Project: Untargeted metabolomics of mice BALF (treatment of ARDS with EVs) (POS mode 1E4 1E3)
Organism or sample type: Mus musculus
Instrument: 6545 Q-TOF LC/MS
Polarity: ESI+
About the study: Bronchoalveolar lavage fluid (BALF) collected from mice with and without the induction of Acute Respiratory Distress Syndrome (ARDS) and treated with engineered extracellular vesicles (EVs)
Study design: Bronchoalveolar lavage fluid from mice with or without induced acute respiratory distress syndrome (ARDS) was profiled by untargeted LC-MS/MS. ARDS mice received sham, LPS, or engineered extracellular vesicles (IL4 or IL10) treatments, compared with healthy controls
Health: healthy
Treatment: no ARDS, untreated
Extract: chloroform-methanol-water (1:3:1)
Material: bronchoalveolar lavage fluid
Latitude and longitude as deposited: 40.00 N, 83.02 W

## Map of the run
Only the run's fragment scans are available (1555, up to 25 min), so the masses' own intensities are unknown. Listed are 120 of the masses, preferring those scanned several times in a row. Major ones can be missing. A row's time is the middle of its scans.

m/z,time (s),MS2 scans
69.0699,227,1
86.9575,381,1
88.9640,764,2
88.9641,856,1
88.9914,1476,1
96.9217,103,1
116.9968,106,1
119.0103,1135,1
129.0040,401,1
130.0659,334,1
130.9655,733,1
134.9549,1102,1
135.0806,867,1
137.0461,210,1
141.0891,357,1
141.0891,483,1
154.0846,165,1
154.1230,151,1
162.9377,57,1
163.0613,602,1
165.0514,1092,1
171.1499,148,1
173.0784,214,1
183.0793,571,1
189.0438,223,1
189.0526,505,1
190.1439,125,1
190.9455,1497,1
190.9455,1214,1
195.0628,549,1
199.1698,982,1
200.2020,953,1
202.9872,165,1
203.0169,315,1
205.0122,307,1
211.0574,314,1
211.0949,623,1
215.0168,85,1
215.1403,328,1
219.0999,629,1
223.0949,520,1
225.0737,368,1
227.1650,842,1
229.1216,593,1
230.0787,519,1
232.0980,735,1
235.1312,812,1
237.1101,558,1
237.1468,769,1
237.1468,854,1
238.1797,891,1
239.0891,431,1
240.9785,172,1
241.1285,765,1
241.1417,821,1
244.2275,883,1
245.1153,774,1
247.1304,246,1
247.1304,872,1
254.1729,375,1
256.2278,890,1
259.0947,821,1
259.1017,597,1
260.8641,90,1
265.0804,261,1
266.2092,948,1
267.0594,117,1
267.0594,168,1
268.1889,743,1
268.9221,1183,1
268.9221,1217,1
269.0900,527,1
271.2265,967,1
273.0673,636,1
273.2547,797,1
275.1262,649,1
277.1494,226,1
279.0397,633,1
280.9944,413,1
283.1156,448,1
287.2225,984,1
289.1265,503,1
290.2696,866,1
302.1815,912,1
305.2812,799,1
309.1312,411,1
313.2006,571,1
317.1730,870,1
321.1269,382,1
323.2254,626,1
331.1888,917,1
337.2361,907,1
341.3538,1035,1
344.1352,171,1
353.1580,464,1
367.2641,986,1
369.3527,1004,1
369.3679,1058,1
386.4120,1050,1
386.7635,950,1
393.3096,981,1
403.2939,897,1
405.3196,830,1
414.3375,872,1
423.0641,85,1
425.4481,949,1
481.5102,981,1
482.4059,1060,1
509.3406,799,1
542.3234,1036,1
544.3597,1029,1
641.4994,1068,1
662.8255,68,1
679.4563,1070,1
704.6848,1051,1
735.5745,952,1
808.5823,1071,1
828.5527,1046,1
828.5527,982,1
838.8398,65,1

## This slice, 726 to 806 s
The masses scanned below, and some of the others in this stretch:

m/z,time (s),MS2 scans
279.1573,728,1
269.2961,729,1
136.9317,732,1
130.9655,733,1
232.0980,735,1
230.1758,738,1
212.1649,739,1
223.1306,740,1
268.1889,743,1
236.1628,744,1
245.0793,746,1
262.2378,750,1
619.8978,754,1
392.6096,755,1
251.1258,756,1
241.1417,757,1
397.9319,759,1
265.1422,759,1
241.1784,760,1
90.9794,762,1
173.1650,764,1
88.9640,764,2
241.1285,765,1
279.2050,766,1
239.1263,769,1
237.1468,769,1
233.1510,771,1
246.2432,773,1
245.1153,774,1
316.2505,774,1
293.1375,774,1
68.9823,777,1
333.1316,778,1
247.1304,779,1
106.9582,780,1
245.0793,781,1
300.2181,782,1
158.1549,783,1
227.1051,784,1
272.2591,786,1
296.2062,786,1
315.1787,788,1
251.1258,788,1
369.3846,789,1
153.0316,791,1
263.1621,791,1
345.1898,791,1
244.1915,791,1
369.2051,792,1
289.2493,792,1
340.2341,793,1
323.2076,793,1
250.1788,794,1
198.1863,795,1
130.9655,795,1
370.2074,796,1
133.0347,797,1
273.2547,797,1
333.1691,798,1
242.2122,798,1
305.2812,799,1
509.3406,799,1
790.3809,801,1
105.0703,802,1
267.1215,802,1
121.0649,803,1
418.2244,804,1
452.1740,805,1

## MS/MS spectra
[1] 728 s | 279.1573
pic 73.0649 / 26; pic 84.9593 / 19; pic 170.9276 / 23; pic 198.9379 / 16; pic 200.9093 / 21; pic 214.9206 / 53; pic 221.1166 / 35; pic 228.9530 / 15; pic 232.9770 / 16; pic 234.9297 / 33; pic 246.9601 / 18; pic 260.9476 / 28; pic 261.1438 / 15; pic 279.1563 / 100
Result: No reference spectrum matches. Formula: undetermined.

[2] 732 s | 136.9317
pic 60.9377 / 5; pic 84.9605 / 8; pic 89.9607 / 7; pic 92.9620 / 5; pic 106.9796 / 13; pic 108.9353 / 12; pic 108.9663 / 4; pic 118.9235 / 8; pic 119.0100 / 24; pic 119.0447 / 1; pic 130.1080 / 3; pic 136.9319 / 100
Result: Likely inorganic or metal-containing ion.

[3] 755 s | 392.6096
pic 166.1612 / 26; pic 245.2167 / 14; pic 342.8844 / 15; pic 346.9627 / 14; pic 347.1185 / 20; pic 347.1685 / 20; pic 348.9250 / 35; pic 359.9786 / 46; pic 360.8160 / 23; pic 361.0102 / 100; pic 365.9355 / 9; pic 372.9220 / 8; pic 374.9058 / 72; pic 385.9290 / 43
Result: Likely inorganic or metal-containing ion.

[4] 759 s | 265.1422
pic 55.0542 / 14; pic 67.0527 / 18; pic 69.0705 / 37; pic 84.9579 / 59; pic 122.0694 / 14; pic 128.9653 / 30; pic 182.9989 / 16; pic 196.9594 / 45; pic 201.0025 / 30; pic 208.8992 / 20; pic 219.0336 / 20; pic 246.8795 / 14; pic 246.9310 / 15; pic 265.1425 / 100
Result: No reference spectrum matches. Formula: undetermined.

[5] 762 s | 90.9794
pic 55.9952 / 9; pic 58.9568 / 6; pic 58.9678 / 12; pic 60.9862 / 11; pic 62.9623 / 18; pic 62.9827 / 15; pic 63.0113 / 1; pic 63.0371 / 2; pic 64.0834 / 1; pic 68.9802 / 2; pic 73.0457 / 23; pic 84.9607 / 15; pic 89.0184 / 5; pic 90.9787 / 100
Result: Likely inorganic or metal-containing ion.

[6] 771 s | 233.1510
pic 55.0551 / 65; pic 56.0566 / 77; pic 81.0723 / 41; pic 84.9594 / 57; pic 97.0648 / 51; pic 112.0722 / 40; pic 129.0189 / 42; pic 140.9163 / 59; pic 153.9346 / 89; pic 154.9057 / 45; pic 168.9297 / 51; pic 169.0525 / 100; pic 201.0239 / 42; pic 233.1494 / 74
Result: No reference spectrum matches. Formula: undetermined.

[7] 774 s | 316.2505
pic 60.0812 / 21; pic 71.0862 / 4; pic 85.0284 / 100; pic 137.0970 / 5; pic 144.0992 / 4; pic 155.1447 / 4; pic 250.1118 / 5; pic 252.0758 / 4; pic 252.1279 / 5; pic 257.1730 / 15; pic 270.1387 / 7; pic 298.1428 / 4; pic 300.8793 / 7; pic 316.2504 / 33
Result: Tentative composition C17H34NO4+. This scan alone may not settle the call.
Peaks:
  m/z 60.0812 C3H10N+
  m/z 71.0862 C5H11+
  m/z 85.0284 C4H5O2+
  m/z 137.0970 C9H13O+
  m/z 316.2504 C17H34NO4+ (precursor)

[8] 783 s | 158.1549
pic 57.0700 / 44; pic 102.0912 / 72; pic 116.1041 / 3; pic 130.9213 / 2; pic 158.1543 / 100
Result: C9H20NO+; most likely C9H19NO as [M+H]+. No structure assigned.
Peaks:
  m/z 57.0700 C4H9+
  m/z 102.0912 C5H12NO+ (loss of C4H8)
  m/z 158.1543 C9H20NO+ (precursor)

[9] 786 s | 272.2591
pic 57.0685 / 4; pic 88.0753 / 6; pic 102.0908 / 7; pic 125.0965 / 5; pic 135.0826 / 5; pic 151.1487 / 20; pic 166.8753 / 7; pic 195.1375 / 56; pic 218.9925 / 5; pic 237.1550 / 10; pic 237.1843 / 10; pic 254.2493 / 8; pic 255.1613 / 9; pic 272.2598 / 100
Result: Tentative composition C16H34NO2+.

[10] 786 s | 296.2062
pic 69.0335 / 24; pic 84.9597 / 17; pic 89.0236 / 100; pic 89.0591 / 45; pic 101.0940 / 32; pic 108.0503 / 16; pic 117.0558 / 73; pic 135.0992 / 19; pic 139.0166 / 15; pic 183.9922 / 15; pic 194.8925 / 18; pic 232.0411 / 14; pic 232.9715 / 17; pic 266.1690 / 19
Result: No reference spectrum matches. Formula: undetermined.

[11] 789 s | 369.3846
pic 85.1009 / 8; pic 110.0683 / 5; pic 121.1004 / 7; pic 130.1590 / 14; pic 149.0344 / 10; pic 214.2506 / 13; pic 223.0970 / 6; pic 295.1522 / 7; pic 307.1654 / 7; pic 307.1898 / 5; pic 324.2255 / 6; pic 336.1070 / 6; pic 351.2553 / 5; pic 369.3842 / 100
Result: Tentative composition C23H49N2O+. This scan alone may not settle the call.

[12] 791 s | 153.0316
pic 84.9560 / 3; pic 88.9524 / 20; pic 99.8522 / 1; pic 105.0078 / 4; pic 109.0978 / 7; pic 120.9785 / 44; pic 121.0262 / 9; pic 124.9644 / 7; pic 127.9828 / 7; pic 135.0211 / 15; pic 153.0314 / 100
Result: Likely inorganic or metal-containing ion. This scan alone may not settle the call.

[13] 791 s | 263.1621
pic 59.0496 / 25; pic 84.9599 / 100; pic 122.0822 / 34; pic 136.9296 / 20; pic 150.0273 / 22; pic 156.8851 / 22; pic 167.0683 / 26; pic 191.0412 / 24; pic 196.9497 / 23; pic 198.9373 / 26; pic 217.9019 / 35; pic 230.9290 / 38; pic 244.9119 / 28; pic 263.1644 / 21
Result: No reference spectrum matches. Formula: undetermined.

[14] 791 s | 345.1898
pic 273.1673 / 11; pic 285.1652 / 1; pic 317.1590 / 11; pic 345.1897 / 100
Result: The ion is C15H30NaO7+. Another ion of the same compound would help confirm this.

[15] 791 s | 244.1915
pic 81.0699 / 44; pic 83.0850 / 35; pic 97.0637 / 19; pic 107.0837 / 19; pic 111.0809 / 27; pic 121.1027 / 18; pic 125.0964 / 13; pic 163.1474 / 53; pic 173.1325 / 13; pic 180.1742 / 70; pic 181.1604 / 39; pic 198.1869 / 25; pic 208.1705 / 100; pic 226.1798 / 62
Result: C13H26NO3+; most likely C13H25NO3 as [M+H]+. No structure assigned.
Candidates for C13H25NO3 [M+H]+, with the chance of each:
  13-amino-13-oxotridecanoic acid, NC(=O)CCCCCCCCCCCC(=O)O (in silico) 21%
  other 79%
Peaks:
  m/z 81.0699 C6H9+
  m/z 83.0850 C6H11+
  m/z 111.0809 C7H11O+
  m/z 125.0964 C8H13O+
  m/z 173.1325 C13H17+
  m/z 180.1742 C12H22N+ (loss of CH2O2 + H2O)
  m/z 208.1705 C13H22NO+ (loss of 2 H2O)
  m/z 226.1798 C13H24NO2+ (loss of H2O)

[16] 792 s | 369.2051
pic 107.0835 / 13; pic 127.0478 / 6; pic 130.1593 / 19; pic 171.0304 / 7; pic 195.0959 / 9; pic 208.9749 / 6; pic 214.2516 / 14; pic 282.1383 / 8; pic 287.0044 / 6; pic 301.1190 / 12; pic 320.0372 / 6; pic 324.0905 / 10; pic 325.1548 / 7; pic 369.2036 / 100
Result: Tentative composition C21H30NaO4+.

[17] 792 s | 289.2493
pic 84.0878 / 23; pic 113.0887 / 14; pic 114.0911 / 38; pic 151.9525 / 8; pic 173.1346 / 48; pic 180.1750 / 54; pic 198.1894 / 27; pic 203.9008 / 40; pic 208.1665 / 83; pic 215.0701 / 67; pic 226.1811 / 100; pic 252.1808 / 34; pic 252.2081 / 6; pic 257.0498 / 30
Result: Tentative composition C15H33N2O3+. This scan alone may not settle the call. Much of the strong signal is not assigned to this ion.

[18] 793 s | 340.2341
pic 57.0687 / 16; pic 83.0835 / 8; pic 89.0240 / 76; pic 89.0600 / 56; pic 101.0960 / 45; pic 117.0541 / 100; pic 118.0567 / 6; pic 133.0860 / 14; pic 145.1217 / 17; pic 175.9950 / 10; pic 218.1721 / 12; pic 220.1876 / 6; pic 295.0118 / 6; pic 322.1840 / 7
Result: Likely 2-[2-[2-(2-butoxyethoxy)ethoxy]ethoxy]ethyl ethyl carbonate, CCCCOCCOCCOCCOCCOC(=O)OCC (C15H30O7, [M+NH4]+). Class: Organic carbonic acids and derivatives.
Candidates for C15H30O7 [M+NH4]+, with the chance of each:
  2-[2-[2-(2-butoxyethoxy)ethoxy]ethoxy]ethyl ethyl carbonate, CCCCOCCOCCOCCOCCOC(=O)OCC 72%
  other 28%
Peaks:
  m/z 89.0240 C3H5O3+
  m/z 89.0600 C4H9O2+
  m/z 101.0960 C6H13O+ from *CCOCCCC
  m/z 117.0541 C5H9O3+ from *CCOC(=O)OCC
  m/z 133.0860 C6H13O3+
  m/z 145.1217 C8H17O2+ from *CCOCCOCCCC

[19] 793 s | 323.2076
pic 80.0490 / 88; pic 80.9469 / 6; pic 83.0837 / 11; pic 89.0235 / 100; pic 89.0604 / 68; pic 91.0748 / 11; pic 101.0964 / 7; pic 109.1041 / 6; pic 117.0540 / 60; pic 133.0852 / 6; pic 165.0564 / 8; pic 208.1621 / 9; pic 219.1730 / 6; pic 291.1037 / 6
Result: Appears at about the same time as scan 18, and the two masses fit one molecule, C15H30O7, as [M+NH4]+ there and [M+H]+ here. The ion is then C15H31O7+.
Peaks:
  m/z 89.0235 C3H5O3+
  m/z 89.0604 C4H9O2+
  m/z 91.0748 C4H11O2+
  m/z 101.0964 C6H13O+
  m/z 117.0540 C5H9O3+
  m/z 133.0852 C6H13O3+

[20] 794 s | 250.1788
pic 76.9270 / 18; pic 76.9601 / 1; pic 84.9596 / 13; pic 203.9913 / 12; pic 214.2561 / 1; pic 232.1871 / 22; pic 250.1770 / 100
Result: The ion is C13H25NNaO2+. Another ion of the same compound would help confirm this.

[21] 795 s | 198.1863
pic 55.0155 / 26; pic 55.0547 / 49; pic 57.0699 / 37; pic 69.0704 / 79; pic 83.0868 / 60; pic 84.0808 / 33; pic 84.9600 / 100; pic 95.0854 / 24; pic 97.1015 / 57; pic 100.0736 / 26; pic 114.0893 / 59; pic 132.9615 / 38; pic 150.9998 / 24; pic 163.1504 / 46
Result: C12H24NO+; most likely C12H23NO as [M+H]+. No structure assigned.

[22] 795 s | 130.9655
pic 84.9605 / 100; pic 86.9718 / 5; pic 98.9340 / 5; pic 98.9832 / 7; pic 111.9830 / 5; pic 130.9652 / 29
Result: Likely inorganic or metal-containing ion. This scan alone may not settle the call.

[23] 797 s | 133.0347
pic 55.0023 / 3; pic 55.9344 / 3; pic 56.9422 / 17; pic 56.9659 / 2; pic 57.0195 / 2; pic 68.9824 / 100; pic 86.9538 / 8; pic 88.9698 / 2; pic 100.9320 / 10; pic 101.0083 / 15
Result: Probably not a sample metabolite as such: magnesium adduct ion, MgC3H9O4+.

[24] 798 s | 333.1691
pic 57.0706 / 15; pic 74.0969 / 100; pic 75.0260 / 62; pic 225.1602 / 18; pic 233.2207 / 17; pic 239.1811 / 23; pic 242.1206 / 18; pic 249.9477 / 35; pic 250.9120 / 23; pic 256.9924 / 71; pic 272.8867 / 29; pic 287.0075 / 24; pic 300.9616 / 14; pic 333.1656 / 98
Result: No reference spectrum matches. Formula: undetermined.

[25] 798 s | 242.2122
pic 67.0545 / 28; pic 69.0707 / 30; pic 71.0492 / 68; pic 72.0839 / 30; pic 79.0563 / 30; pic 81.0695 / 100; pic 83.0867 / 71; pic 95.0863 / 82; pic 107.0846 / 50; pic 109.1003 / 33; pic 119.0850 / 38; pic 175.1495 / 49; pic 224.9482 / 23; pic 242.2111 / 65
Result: The ion is C14H28NO2+.

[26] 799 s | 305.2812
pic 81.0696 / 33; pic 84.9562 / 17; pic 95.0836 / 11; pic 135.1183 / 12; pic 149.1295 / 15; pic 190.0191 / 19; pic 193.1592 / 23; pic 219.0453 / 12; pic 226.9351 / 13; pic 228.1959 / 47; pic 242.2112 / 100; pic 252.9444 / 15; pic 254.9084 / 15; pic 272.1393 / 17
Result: Tentative composition C16H37N2O3+.
Peaks:
  m/z 81.0696 C6H9+
  m/z 149.1295 C6H17N2O2+
  m/z 228.1959 C13H26NO2+
  m/z 242.2112 C14H28NO2+

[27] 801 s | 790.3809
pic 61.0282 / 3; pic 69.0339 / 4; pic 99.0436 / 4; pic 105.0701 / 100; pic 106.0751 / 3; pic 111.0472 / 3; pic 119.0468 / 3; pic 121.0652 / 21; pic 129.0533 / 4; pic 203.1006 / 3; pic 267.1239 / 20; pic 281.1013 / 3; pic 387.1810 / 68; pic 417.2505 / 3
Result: Tentative composition C44H56NO12+. Another ion of the same compound would help confirm this.
Peaks:
  m/z 99.0436 C5H7O2+
  m/z 105.0701 C8H9+
  m/z 121.0652 C8H9O+
  m/z 267.1239 C14H19O5+
  m/z 387.1810 C22H27O6+

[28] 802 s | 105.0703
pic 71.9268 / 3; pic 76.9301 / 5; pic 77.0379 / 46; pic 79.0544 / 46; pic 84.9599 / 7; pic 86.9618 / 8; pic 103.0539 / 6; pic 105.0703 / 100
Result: The ion is C8H9+. This scan alone may not settle the call.
Peaks:
  m/z 77.0379 C6H5+ (loss of C2H4)
  m/z 79.0544 C6H7+ (loss of C2H2)
  m/z 105.0703 C8H9+ (precursor)

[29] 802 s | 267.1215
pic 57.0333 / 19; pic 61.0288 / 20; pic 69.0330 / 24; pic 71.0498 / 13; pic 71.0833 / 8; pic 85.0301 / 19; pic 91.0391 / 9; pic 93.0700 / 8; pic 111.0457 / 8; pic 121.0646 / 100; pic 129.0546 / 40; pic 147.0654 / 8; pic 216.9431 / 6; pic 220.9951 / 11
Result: Tentative composition C12H20NaO5+. The call may need more than this one scan.
Peaks:
  m/z 57.0333 C3H5O+
  m/z 61.0288 C2H5O2+
  m/z 69.0330 C4H5O+
  m/z 71.0498 C4H7O+
  m/z 91.0391 C3H7O3+
  m/z 93.0700 C7H9+
  m/z 121.0646 C8H9O+
  m/z 129.0546 C6H9O3+
  m/z 147.0654 C6H11O4+

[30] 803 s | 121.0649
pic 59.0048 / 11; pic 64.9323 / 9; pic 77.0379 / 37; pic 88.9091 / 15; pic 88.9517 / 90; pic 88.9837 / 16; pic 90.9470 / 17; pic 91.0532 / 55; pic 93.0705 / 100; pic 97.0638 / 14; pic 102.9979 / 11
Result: Tentative composition C8H9O+. This scan alone may not settle the call.

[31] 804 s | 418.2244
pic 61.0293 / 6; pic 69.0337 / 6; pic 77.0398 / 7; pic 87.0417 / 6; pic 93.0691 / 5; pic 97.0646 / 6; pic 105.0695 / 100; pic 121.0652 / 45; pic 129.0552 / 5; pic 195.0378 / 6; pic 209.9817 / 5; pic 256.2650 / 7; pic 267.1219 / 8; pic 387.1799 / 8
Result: Tentative composition C23H32NO6+. This scan alone may not settle the call.
Peaks:
  m/z 61.0293 C2H5O2+
  m/z 69.0337 C4H5O+
  m/z 93.0691 C7H9+
  m/z 97.0646 C6H9O+
  m/z 105.0695 C8H9+
  m/z 121.0652 C8H9O+
  m/z 129.0552 C6H9O3+
  m/z 387.1799 C22H27O6+ (loss of CH5N)

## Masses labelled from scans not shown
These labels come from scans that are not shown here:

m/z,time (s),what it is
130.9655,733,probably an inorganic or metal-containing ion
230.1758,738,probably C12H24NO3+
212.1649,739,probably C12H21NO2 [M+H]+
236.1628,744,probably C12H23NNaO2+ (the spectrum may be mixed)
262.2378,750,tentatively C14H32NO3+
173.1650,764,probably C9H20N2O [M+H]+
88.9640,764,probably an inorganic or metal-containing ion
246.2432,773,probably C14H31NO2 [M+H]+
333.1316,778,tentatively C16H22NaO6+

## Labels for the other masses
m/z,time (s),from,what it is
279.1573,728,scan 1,not assigned
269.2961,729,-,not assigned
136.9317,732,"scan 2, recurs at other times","probably an inorganic or metal-containing ion (perhaps background, or a peak's tail)"
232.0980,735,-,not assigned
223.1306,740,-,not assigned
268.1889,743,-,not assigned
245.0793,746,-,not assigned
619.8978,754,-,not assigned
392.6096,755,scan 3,probably an inorganic or metal-containing ion
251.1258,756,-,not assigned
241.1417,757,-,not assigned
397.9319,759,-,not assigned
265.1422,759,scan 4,not assigned
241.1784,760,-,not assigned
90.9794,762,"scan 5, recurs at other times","probably an inorganic or metal-containing ion (perhaps background, or a peak's tail)"
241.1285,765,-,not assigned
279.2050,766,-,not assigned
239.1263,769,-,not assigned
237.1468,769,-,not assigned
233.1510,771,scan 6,not assigned
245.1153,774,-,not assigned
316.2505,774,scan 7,tentatively C17H34NO4+
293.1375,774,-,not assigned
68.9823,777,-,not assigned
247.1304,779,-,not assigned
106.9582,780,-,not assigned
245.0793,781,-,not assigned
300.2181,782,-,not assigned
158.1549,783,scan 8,probably C9H19NO [M+H]+
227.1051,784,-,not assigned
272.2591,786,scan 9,tentatively C16H34NO2+
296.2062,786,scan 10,not assigned
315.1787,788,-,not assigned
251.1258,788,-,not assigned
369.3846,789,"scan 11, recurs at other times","tentatively C23H49N2O+ (perhaps background, or a peak's tail)"
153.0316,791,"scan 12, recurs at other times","probably an inorganic or metal-containing ion (perhaps background, or a peak's tail)"
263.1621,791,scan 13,not assigned
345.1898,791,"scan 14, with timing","probably [M+Na]+ of the molecule that gives 340.2341 (C15H30O7), usually a lab contaminant"
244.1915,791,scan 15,probably C13H25NO3 [M+H]+
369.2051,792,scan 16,tentatively C21H30NaO4+
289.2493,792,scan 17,tentatively C15H33N2O3+ (the spectrum may be mixed)
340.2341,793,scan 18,"likely 2-[2-[2-(2-butoxyethoxy)ethoxy]ethoxy]ethyl ethyl carbonate, C15H30O7 [M+NH4]+, usually a lab contaminant"
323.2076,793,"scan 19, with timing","probably [M+H]+ of the molecule that gives 340.2341 (C15H30O7), usually a lab contaminant"
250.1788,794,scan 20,probably C13H25NNaO2+
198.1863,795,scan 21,probably C12H23NO [M+H]+
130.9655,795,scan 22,probably an inorganic or metal-containing ion
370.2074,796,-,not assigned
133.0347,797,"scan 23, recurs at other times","probably a magnesium adduct ion (perhaps background, or a peak's tail)"
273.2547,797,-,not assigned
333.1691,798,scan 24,not assigned
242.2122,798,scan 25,probably C14H28NO2+
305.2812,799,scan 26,tentatively C16H37N2O3+
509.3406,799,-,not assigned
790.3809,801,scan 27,tentatively C44H56NO12+
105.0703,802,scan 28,probably C8H9+
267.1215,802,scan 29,tentatively C12H20NaO5+
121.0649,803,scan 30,tentatively C8H9O+
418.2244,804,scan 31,tentatively C23H32NO6+
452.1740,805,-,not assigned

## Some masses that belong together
- At 793 s, 3 masses probably come from one molecule, likely 2-[2-[2-(2-butoxyethoxy)ethoxy]ethoxy]ethyl ethyl carbonate (C15H30O7), usually a lab contaminant: 340.2341 [M+NH4]+, 323.2076 [M+H]+ and 345.1898 [M+Na]+.